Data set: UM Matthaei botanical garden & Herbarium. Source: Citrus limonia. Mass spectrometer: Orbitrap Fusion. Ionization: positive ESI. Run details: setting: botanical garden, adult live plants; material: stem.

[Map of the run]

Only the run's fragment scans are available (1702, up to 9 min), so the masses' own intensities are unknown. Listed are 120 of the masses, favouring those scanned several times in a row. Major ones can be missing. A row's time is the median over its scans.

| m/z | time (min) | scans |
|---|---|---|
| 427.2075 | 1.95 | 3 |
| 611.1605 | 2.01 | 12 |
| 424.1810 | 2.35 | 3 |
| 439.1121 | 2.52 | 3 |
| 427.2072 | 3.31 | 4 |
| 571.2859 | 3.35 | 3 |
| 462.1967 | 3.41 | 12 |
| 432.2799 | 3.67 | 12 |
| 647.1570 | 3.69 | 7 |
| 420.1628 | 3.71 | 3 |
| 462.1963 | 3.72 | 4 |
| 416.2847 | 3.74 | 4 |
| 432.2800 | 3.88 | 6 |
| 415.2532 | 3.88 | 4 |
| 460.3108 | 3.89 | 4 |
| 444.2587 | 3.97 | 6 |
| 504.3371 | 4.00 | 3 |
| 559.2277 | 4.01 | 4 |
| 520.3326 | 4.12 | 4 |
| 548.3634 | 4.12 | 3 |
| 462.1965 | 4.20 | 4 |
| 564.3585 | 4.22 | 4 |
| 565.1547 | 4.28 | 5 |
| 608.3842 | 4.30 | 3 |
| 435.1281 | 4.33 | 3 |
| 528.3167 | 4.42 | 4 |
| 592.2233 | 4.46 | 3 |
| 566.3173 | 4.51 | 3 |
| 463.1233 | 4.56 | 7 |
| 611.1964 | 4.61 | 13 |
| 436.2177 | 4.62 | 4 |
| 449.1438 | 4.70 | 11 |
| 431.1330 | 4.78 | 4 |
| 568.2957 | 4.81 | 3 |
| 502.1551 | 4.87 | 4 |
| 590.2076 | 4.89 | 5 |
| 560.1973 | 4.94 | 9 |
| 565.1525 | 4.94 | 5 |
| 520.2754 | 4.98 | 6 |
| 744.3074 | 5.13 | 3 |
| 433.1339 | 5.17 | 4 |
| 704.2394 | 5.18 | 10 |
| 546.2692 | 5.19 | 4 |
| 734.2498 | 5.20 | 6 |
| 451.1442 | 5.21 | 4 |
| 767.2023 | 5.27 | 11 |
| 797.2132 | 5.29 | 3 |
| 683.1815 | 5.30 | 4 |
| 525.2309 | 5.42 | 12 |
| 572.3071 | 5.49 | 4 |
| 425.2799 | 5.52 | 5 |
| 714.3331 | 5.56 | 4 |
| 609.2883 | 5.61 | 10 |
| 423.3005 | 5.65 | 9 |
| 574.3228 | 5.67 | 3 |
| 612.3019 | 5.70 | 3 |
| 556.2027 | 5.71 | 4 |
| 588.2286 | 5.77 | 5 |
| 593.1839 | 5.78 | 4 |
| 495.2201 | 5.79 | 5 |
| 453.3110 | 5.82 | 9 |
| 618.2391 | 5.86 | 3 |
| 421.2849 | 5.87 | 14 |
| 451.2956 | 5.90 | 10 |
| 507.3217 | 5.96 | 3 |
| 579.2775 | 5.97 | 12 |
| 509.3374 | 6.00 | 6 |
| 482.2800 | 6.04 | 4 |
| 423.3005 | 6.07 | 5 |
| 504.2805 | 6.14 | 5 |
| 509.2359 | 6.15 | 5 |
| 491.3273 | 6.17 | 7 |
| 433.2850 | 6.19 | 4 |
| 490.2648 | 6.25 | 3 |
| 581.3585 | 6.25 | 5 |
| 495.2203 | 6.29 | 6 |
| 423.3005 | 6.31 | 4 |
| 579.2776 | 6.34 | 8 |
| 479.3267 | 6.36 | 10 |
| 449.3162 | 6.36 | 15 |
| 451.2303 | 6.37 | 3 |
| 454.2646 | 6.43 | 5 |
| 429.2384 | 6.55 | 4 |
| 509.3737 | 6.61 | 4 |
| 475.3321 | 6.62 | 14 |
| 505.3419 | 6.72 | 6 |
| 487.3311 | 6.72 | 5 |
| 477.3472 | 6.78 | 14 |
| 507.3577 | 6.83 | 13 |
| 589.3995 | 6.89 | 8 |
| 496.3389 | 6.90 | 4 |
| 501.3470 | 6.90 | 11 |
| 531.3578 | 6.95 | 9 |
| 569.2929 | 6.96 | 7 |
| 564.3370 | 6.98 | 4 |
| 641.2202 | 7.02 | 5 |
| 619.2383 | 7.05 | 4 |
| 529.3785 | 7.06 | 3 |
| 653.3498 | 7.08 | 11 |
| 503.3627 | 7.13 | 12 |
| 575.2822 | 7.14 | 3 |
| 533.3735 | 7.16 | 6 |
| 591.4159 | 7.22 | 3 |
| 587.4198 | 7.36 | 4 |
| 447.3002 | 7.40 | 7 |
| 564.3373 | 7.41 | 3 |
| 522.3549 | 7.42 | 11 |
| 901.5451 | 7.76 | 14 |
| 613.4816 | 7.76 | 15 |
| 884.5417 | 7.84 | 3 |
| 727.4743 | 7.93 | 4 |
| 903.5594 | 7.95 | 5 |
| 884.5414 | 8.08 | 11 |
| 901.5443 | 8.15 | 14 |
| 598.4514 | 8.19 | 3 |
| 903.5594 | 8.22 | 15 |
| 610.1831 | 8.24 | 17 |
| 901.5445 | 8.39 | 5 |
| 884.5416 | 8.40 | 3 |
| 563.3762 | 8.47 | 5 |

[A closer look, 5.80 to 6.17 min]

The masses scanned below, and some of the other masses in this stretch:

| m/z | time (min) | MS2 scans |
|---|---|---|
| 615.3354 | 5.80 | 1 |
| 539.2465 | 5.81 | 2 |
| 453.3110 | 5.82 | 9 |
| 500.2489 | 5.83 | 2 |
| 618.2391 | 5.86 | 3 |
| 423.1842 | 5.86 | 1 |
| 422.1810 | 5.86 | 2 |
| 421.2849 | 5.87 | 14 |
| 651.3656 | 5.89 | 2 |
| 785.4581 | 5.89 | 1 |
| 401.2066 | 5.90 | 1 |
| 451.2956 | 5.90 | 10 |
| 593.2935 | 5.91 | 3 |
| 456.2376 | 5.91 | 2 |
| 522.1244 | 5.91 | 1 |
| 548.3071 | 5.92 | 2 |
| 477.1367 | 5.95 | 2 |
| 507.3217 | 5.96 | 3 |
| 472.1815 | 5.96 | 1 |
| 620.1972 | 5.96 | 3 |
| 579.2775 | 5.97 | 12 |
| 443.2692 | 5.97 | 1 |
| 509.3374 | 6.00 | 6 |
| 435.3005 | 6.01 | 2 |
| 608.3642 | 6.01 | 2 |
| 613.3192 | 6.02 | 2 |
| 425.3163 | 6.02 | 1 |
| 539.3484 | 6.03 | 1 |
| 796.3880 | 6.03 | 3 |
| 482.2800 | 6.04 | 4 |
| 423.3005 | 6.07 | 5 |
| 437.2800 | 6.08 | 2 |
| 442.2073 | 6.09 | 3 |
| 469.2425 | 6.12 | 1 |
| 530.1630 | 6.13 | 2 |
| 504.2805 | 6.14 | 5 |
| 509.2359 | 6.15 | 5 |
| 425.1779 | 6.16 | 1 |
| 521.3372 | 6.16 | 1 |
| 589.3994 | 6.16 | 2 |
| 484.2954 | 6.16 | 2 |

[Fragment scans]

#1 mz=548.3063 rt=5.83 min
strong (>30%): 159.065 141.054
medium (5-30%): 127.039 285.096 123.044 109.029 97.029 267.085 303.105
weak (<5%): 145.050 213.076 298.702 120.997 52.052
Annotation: Ion formula probably C26H46NO11+. (p = 0.84).
Annotated peaks:
  285.096 C13H17O7+
  213.076 C10H13O5+
  159.065 C7H11O4+
  145.050 C6H9O4+
  141.054 C7H9O3+
  127.039 C6H7O3+
  123.044 C7H7O2+
  109.029 C6H5O2+
  97.029 C5H5O2+

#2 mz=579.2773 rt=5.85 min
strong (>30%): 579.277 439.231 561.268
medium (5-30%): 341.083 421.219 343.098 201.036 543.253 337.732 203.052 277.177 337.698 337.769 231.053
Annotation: Likely formula C28H44O11 ([M+Na]+, ion C28H44NaO11+). (p = 0.94).
Annotated peaks:
  579.277 precursor
  561.268 C28H42NaO10+
  439.231 C21H36NaO8+
  421.219 C21H34NaO7+
  277.177 C15H26NaO3+
  203.052 C6H12NaO6+
  201.036 C6H10NaO6+

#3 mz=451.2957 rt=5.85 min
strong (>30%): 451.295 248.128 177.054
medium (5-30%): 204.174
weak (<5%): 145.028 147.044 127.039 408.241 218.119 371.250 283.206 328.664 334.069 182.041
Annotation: Ion formula probably C28H39N2O3+. (p = 0.65).
Annotated peaks:
  451.295 precursor
  248.128 C14H18NO3+
  204.174 C14H22N+
  177.054 C10H9O3+

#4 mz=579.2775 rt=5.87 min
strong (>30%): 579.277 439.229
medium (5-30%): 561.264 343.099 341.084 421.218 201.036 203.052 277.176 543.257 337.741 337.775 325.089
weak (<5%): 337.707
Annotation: Likely formula C28H44O11 ([M+Na]+, ion C28H44NaO11+).

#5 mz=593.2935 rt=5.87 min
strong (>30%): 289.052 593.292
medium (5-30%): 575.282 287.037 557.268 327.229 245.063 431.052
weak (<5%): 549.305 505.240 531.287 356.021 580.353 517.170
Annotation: Likely formula C29H46O11 ([M+Na]+, ion C29H46NaO11+).

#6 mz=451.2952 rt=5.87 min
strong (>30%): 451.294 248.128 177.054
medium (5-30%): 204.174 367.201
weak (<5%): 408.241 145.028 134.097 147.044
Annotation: Ion formula probably C28H39N2O3+. (p = 0.65).
Annotated peaks:
  451.294 precursor
  367.201 C22H27N2O3+
  248.128 C14H18NO3+
  204.174 C14H22N+
  177.054 C10H9O3+

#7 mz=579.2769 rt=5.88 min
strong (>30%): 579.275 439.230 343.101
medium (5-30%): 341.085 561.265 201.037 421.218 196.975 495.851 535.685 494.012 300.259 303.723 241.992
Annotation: Ion formula probably C28H44NaO11+. (p = 0.70).
Annotated peaks:
  579.275 precursor
  439.230 C21H36NaO8+
  343.101 C13H20NaO9+
  341.085 C13H18NaO9+
  201.037 C6H10NaO6+

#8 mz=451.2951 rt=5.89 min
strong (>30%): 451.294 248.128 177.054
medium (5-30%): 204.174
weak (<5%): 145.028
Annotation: Ion formula probably C28H39N2O3+. (p = 0.65).
Annotated peaks:
  451.294 precursor
  248.128 C14H18NO3+
  204.174 C14H22N+
  177.054 C10H9O3+

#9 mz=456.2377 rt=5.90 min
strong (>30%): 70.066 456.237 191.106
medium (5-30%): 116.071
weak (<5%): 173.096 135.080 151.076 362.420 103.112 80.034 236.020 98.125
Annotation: Ion formula probably C26H34NO6+. (p = 0.86).
Annotated peaks:
  456.237 precursor
  191.106 C12H15O2+
  116.071 C5H10NO2+
  70.066 C4H8N+

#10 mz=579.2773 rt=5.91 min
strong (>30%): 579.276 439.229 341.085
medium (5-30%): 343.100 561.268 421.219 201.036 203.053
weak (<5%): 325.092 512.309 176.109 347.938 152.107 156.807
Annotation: Likely formula C28H44O11 ([M+Na]+, ion C28H44NaO11+). (p = 0.94).
Annotated peaks:
  579.276 precursor
  561.268 C28H42NaO10+
  439.229 C21H36NaO8+
  421.219 C21H34NaO7+
  343.100 C13H20NaO9+
  341.085 C13H18NaO9+
  325.092 C15H17O8+
  203.053 C6H12NaO6+
  201.036 C6H10NaO6+

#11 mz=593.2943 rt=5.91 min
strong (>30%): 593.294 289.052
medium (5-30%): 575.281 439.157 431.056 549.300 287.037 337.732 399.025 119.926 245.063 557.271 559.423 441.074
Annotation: Ion formula C29H46NaO11+; adduct and structure open. This scan alone may not settle the call.

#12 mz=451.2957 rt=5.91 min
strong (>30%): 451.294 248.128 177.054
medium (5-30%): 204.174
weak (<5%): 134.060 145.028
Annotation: Ion formula probably C28H39N2O3+. (p = 0.65).
Annotated peaks:
  451.294 precursor
  248.128 C14H18NO3+
  204.174 C14H22N+
  177.054 C10H9O3+

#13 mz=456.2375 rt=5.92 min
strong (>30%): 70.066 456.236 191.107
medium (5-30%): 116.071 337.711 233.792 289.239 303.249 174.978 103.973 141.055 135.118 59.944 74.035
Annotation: Likely formula C26H33NO6 ([M+H]+, ion C26H34NO6+). (p = 0.83).
Annotated peaks:
  456.236 precursor
  191.107 C12H15O2+
  141.055 C7H9O3+
  135.118 C10H15+
  116.071 C5H10NO2+
  70.066 C4H8N+
Structure candidates for C26H33NO6 [M+H]+, most likely first:
  CC(C)(c1ccc(OCC(O)COC(=O)C2CCCN2)cc1)c1ccc(OCC2CO2)cc1 (in silico) (11%)
  something else (89%)

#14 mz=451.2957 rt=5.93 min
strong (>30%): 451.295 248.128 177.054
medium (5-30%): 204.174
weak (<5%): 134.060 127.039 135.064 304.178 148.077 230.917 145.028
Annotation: Ion formula probably C28H39N2O3+. (p = 0.65).
Annotated peaks:
  451.295 precursor
  248.128 C14H18NO3+
  204.174 C14H22N+
  177.054 C10H9O3+

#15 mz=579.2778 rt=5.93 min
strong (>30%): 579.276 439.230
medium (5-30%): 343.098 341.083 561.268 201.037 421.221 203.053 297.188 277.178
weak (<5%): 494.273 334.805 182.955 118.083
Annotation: Likely formula C28H44O11 ([M+Na]+, ion C28H44NaO11+). (p = 0.95).
Annotated peaks:
  579.276 precursor
  561.268 C28H42NaO10+
  439.230 C21H36NaO8+
  277.178 C15H26NaO3+
  203.053 C6H12NaO6+
  201.037 C6H10NaO6+

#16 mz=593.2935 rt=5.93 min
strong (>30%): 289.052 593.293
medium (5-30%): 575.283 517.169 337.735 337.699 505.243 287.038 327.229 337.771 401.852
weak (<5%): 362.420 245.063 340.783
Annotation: Likely formula C29H46O11 ([M+Na]+, ion C29H46NaO11+). (p = 0.86). Likely class: Prenol lipids. This scan alone may not settle the call.
Annotated peaks:
  593.293 precursor
  575.283 C29H44NaO10+
  327.229 C20H32NaO2+
  289.052 C9H14NaO9+
  287.038 C9H12NaO9+
  245.063 C8H14NaO7+
Structure candidates for C29H46O11 [M+Na]+, most likely first:
  C=C1C(OC2OC(COC(=O)CC(=O)O)C(O)C(O)C2O)CC2C(C)(C)C(O)CCC2(C)C1CCC(C)=CCO (39%)
  something else (61%)

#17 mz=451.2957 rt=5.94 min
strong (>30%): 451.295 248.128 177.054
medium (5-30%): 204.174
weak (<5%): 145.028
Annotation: Ion formula probably C28H39N2O3+. (p = 0.65).
Annotated peaks:
  451.295 precursor
  248.128 C14H18NO3+
  204.174 C14H22N+
  177.054 C10H9O3+

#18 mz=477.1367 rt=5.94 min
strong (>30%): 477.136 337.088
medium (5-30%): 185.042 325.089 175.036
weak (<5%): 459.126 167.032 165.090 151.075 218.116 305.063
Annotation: Likely formula C21H26O11 ([M+Na]+, ion C21H26NaO11+).

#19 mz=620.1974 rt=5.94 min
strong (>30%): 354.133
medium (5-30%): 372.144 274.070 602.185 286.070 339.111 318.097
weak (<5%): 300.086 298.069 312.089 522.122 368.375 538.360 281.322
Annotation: Ion formula probably C29H34NO14+. (p = 0.66).
Annotated peaks:
  602.185 C29H32NO13+
  372.144 C20H22NO6+
  354.133 C20H20NO5+
  318.097 C16H16NO6+
  300.086 C16H14NO5+
  286.070 C15H12NO5+
  274.070 C14H12NO5+

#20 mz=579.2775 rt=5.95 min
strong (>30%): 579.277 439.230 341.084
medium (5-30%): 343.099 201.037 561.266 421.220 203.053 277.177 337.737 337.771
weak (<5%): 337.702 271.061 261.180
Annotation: Likely formula C28H44O11 ([M+Na]+, ion C28H44NaO11+). (p = 0.96).
Annotated peaks:
  579.277 precursor
  439.230 C21H36NaO8+
  421.220 C21H34NaO7+
  341.084 C13H18NaO9+
  277.177 C15H26NaO3+
  271.061 C15H11O5+
  203.053 C6H12NaO6+
  201.037 C6H10NaO6+

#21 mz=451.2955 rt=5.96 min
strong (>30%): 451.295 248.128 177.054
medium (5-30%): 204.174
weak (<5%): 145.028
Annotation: Ion formula probably C28H39N2O3+. (p = 0.65).
Annotated peaks:
  451.295 precursor
  248.128 C14H18NO3+
  204.174 C14H22N+
  177.054 C10H9O3+

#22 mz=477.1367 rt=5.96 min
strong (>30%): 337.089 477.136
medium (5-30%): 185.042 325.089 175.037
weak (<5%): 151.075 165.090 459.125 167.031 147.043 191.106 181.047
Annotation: Likely formula C21H26O11 ([M+Na]+, ion C21H26NaO11+).

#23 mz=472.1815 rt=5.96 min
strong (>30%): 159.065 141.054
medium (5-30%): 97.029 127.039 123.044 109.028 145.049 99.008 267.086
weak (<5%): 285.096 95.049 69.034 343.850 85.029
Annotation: Appears at about the same time as scan 18, and together they fit one molecule, C21H26O11, as [M+Na]+ there and [M+NH4]+ here. So this ion is probably C21H30NO11+.
Annotated peaks:
  285.096 C13H17O7+
  159.065 C7H11O4+
  145.049 C6H9O4+
  141.054 C7H9O3+
  127.039 C6H7O3+
  123.044 C7H7O2+
  109.028 C6H5O2+
  99.008 C4H3O3+
  97.029 C5H5O2+
  95.049 C6H7O+

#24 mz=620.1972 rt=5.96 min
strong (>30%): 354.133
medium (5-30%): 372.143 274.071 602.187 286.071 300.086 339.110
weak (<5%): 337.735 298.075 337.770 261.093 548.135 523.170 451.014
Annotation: Ion formula probably C29H34NO14+. (p = 0.66).
Annotated peaks:
  602.187 C29H32NO13+
  372.143 C17H24O9+•
  354.133 C20H20NO5+
  300.086 C16H14NO5+
  286.071 C15H12NO5+
  274.071 C14H12NO5+

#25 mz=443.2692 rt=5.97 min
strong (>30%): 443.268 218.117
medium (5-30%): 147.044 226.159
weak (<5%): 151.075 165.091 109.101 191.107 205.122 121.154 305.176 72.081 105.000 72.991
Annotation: Ion formula probably C29H35N2O2+. (p = 0.61).
Annotated peaks:
  443.268 precursor
  226.159 C16H20N+
  218.117 C13H16NO2+
  205.122 C13H17O2+
  191.107 C12H15O2+
  165.091 C10H13O2+
  151.075 C9H11O2+
  147.044 C9H7O2+
  109.101 C8H13+

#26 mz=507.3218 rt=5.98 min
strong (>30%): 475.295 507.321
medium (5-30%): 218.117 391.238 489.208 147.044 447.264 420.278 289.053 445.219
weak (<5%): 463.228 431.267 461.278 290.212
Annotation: Candidate ion formulas, none certain: C31H43N2O4+ 0.17.

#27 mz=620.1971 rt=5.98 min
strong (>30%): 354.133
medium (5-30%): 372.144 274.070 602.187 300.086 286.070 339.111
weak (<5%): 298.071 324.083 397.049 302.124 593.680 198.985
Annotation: Ion formula probably C29H34NO14+.

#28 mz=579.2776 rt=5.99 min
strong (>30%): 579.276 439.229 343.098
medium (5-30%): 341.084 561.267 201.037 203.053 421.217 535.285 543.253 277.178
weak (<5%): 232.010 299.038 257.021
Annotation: Likely formula C28H44O11 ([M+Na]+, ion C28H44NaO11+). (p = 0.95).
Annotated peaks:
  579.276 precursor
  561.267 C28H42NaO10+
  439.229 C21H36NaO8+
  341.084 C13H18NaO9+
  299.038 C10H12NaO9+
  277.178 C15H26NaO3+
  203.053 C6H12NaO6+
  201.037 C6H10NaO6+

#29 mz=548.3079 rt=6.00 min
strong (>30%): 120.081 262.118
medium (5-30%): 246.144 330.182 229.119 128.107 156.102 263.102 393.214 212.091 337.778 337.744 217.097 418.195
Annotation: Ion formula probably C27H42N5O7+. (p = 0.85).
Annotated peaks:
  393.214 C19H29N4O5+
  330.182 C18H24N3O3+
  262.118 C13H16N3O3+
  229.119 C10H17N2O4+
  217.097 C12H13N2O2+
  212.091 C10H14NO4+
  156.102 C8H14NO2+
  128.107 C7H14NO+
  120.081 C8H10N+

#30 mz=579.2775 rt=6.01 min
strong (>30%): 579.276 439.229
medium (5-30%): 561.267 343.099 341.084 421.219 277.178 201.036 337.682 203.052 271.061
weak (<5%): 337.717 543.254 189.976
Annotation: Likely formula C28H44O11 ([M+Na]+, ion C28H44NaO11+). (p = 0.80).
Annotated peaks:
  579.276 precursor
  561.267 C28H42NaO10+
  439.229 C21H36NaO8+
  421.219 C21H34NaO7+
  341.084 C13H18NaO9+
  277.178 C15H26NaO3+
  271.061 C15H11O5+
  203.052 C6H12NaO6+
  201.036 C6H10NaO6+

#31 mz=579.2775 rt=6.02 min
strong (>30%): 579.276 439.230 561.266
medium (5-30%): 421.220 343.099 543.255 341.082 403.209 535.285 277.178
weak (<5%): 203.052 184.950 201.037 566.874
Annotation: Likely formula C28H44O11 ([M+Na]+, ion C28H44NaO11+). (p = 0.80).
Annotated peaks:
  579.276 precursor
  561.266 C28H42NaO10+
  439.230 C21H36NaO8+
  421.220 C21H34NaO7+
  403.209 C21H32NaO6+
  277.178 C15H26NaO3+
  203.052 C6H12NaO6+
  201.037 C6H10NaO6+

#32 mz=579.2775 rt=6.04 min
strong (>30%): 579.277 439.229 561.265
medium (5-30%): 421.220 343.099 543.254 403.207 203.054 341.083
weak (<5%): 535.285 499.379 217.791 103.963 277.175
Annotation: Likely formula C28H44O11 ([M+Na]+, ion C28H44NaO11+). This scan alone may not settle the call. (p = 0.90).
Annotated peaks:
  579.277 precursor
  439.229 C21H36NaO8+
  421.220 C21H34NaO7+
  343.099 C13H20NaO9+
  203.054 C6H12NaO6+

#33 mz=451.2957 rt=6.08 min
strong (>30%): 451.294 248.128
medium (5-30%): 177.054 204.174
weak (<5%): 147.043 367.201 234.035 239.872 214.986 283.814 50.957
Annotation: Ion formula probably C28H39N2O3+. (p = 0.65).
Annotated peaks:
  451.294 precursor
  367.201 C22H27N2O3+
  248.128 C14H18NO3+
  204.174 C14H22N+
  177.054 C10H9O3+
  147.043 C9H7O2+

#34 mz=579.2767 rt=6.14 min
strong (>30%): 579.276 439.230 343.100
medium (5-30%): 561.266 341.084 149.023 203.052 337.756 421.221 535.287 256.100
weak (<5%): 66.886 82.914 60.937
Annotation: Likely formula C28H44O11 ([M+Na]+, ion C28H44NaO11+). This scan alone may not settle the call. (p = 0.90).
Annotated peaks:
  579.276 precursor
  561.266 C28H42NaO10+
  535.287 C27H44NaO9+
  439.230 C21H36NaO8+
  421.221 C21H34NaO7+
  343.100 C13H20NaO9+
  341.084 C13H18NaO9+
  203.052 C6H12NaO6+
  149.023 C8H5O3+

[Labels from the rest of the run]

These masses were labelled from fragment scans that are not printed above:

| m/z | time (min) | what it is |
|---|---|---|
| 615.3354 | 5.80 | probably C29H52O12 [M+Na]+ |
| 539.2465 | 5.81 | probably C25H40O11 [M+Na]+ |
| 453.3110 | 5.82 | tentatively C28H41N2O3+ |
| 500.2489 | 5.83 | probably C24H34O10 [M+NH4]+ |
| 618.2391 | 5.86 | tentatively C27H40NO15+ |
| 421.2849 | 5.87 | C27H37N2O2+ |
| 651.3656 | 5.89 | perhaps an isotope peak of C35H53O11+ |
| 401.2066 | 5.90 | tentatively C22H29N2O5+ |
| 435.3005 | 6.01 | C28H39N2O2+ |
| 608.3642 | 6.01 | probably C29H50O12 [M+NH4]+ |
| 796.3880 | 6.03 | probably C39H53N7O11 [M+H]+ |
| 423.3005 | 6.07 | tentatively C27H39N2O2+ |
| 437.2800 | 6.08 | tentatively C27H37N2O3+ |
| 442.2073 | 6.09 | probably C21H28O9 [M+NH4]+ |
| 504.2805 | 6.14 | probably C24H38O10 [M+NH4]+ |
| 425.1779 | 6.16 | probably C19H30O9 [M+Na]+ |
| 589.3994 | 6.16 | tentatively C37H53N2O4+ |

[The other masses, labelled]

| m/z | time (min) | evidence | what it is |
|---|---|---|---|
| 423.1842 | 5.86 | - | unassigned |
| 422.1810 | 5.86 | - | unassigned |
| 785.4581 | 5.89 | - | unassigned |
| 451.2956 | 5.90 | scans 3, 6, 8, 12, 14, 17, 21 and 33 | tentatively C28H39N2O3+ |
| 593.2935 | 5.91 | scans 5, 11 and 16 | probably C29H46O11 [M+Na]+ |
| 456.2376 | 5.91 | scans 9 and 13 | probably C26H33NO6 [M+H]+ |
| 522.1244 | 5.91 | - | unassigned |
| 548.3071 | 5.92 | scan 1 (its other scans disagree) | tentatively C26H46NO11+ |
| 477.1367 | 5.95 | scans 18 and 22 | probably C21H26O11 [M+Na]+ |
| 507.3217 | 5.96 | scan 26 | unassigned |
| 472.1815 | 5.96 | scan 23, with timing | probably [M+NH4]+ of the molecule that gives 477.1367 (C21H26O11) |
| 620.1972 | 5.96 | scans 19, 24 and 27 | tentatively C29H34NO14+ |
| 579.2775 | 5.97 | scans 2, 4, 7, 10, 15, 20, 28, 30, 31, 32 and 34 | probably C28H44O11 [M+Na]+ |
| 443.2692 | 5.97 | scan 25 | tentatively C29H35N2O2+ |
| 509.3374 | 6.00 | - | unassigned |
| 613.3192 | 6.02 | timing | probably [M+Na]+ of the molecule that gives 608.3642 (C29H50O12) |
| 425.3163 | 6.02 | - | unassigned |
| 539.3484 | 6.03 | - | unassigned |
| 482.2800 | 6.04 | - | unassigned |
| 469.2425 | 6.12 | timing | probably [M+H-H2O]+ of the molecule that gives 504.2805 (C24H38O10) |
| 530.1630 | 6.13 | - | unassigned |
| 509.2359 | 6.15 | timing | probably [M+Na]+ of the molecule that gives 504.2805 (C24H38O10) |
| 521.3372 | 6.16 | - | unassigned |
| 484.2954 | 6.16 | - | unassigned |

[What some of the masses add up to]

- At 5.95 min, 2 masses probably come from one molecule, C21H26O11: 477.1367 [M+Na]+ and 472.1815 [M+NH4]+.
- At 6.01 min, 2 masses probably come from one molecule, C29H50O12: 608.3642 [M+NH4]+ and 613.3192 [M+Na]+.
- At 6.14 min, 3 masses probably come from one molecule, C24H38O10: 504.2805 [M+NH4]+, 509.2359 [M+Na]+ and 469.2425 [M+H-H2O]+.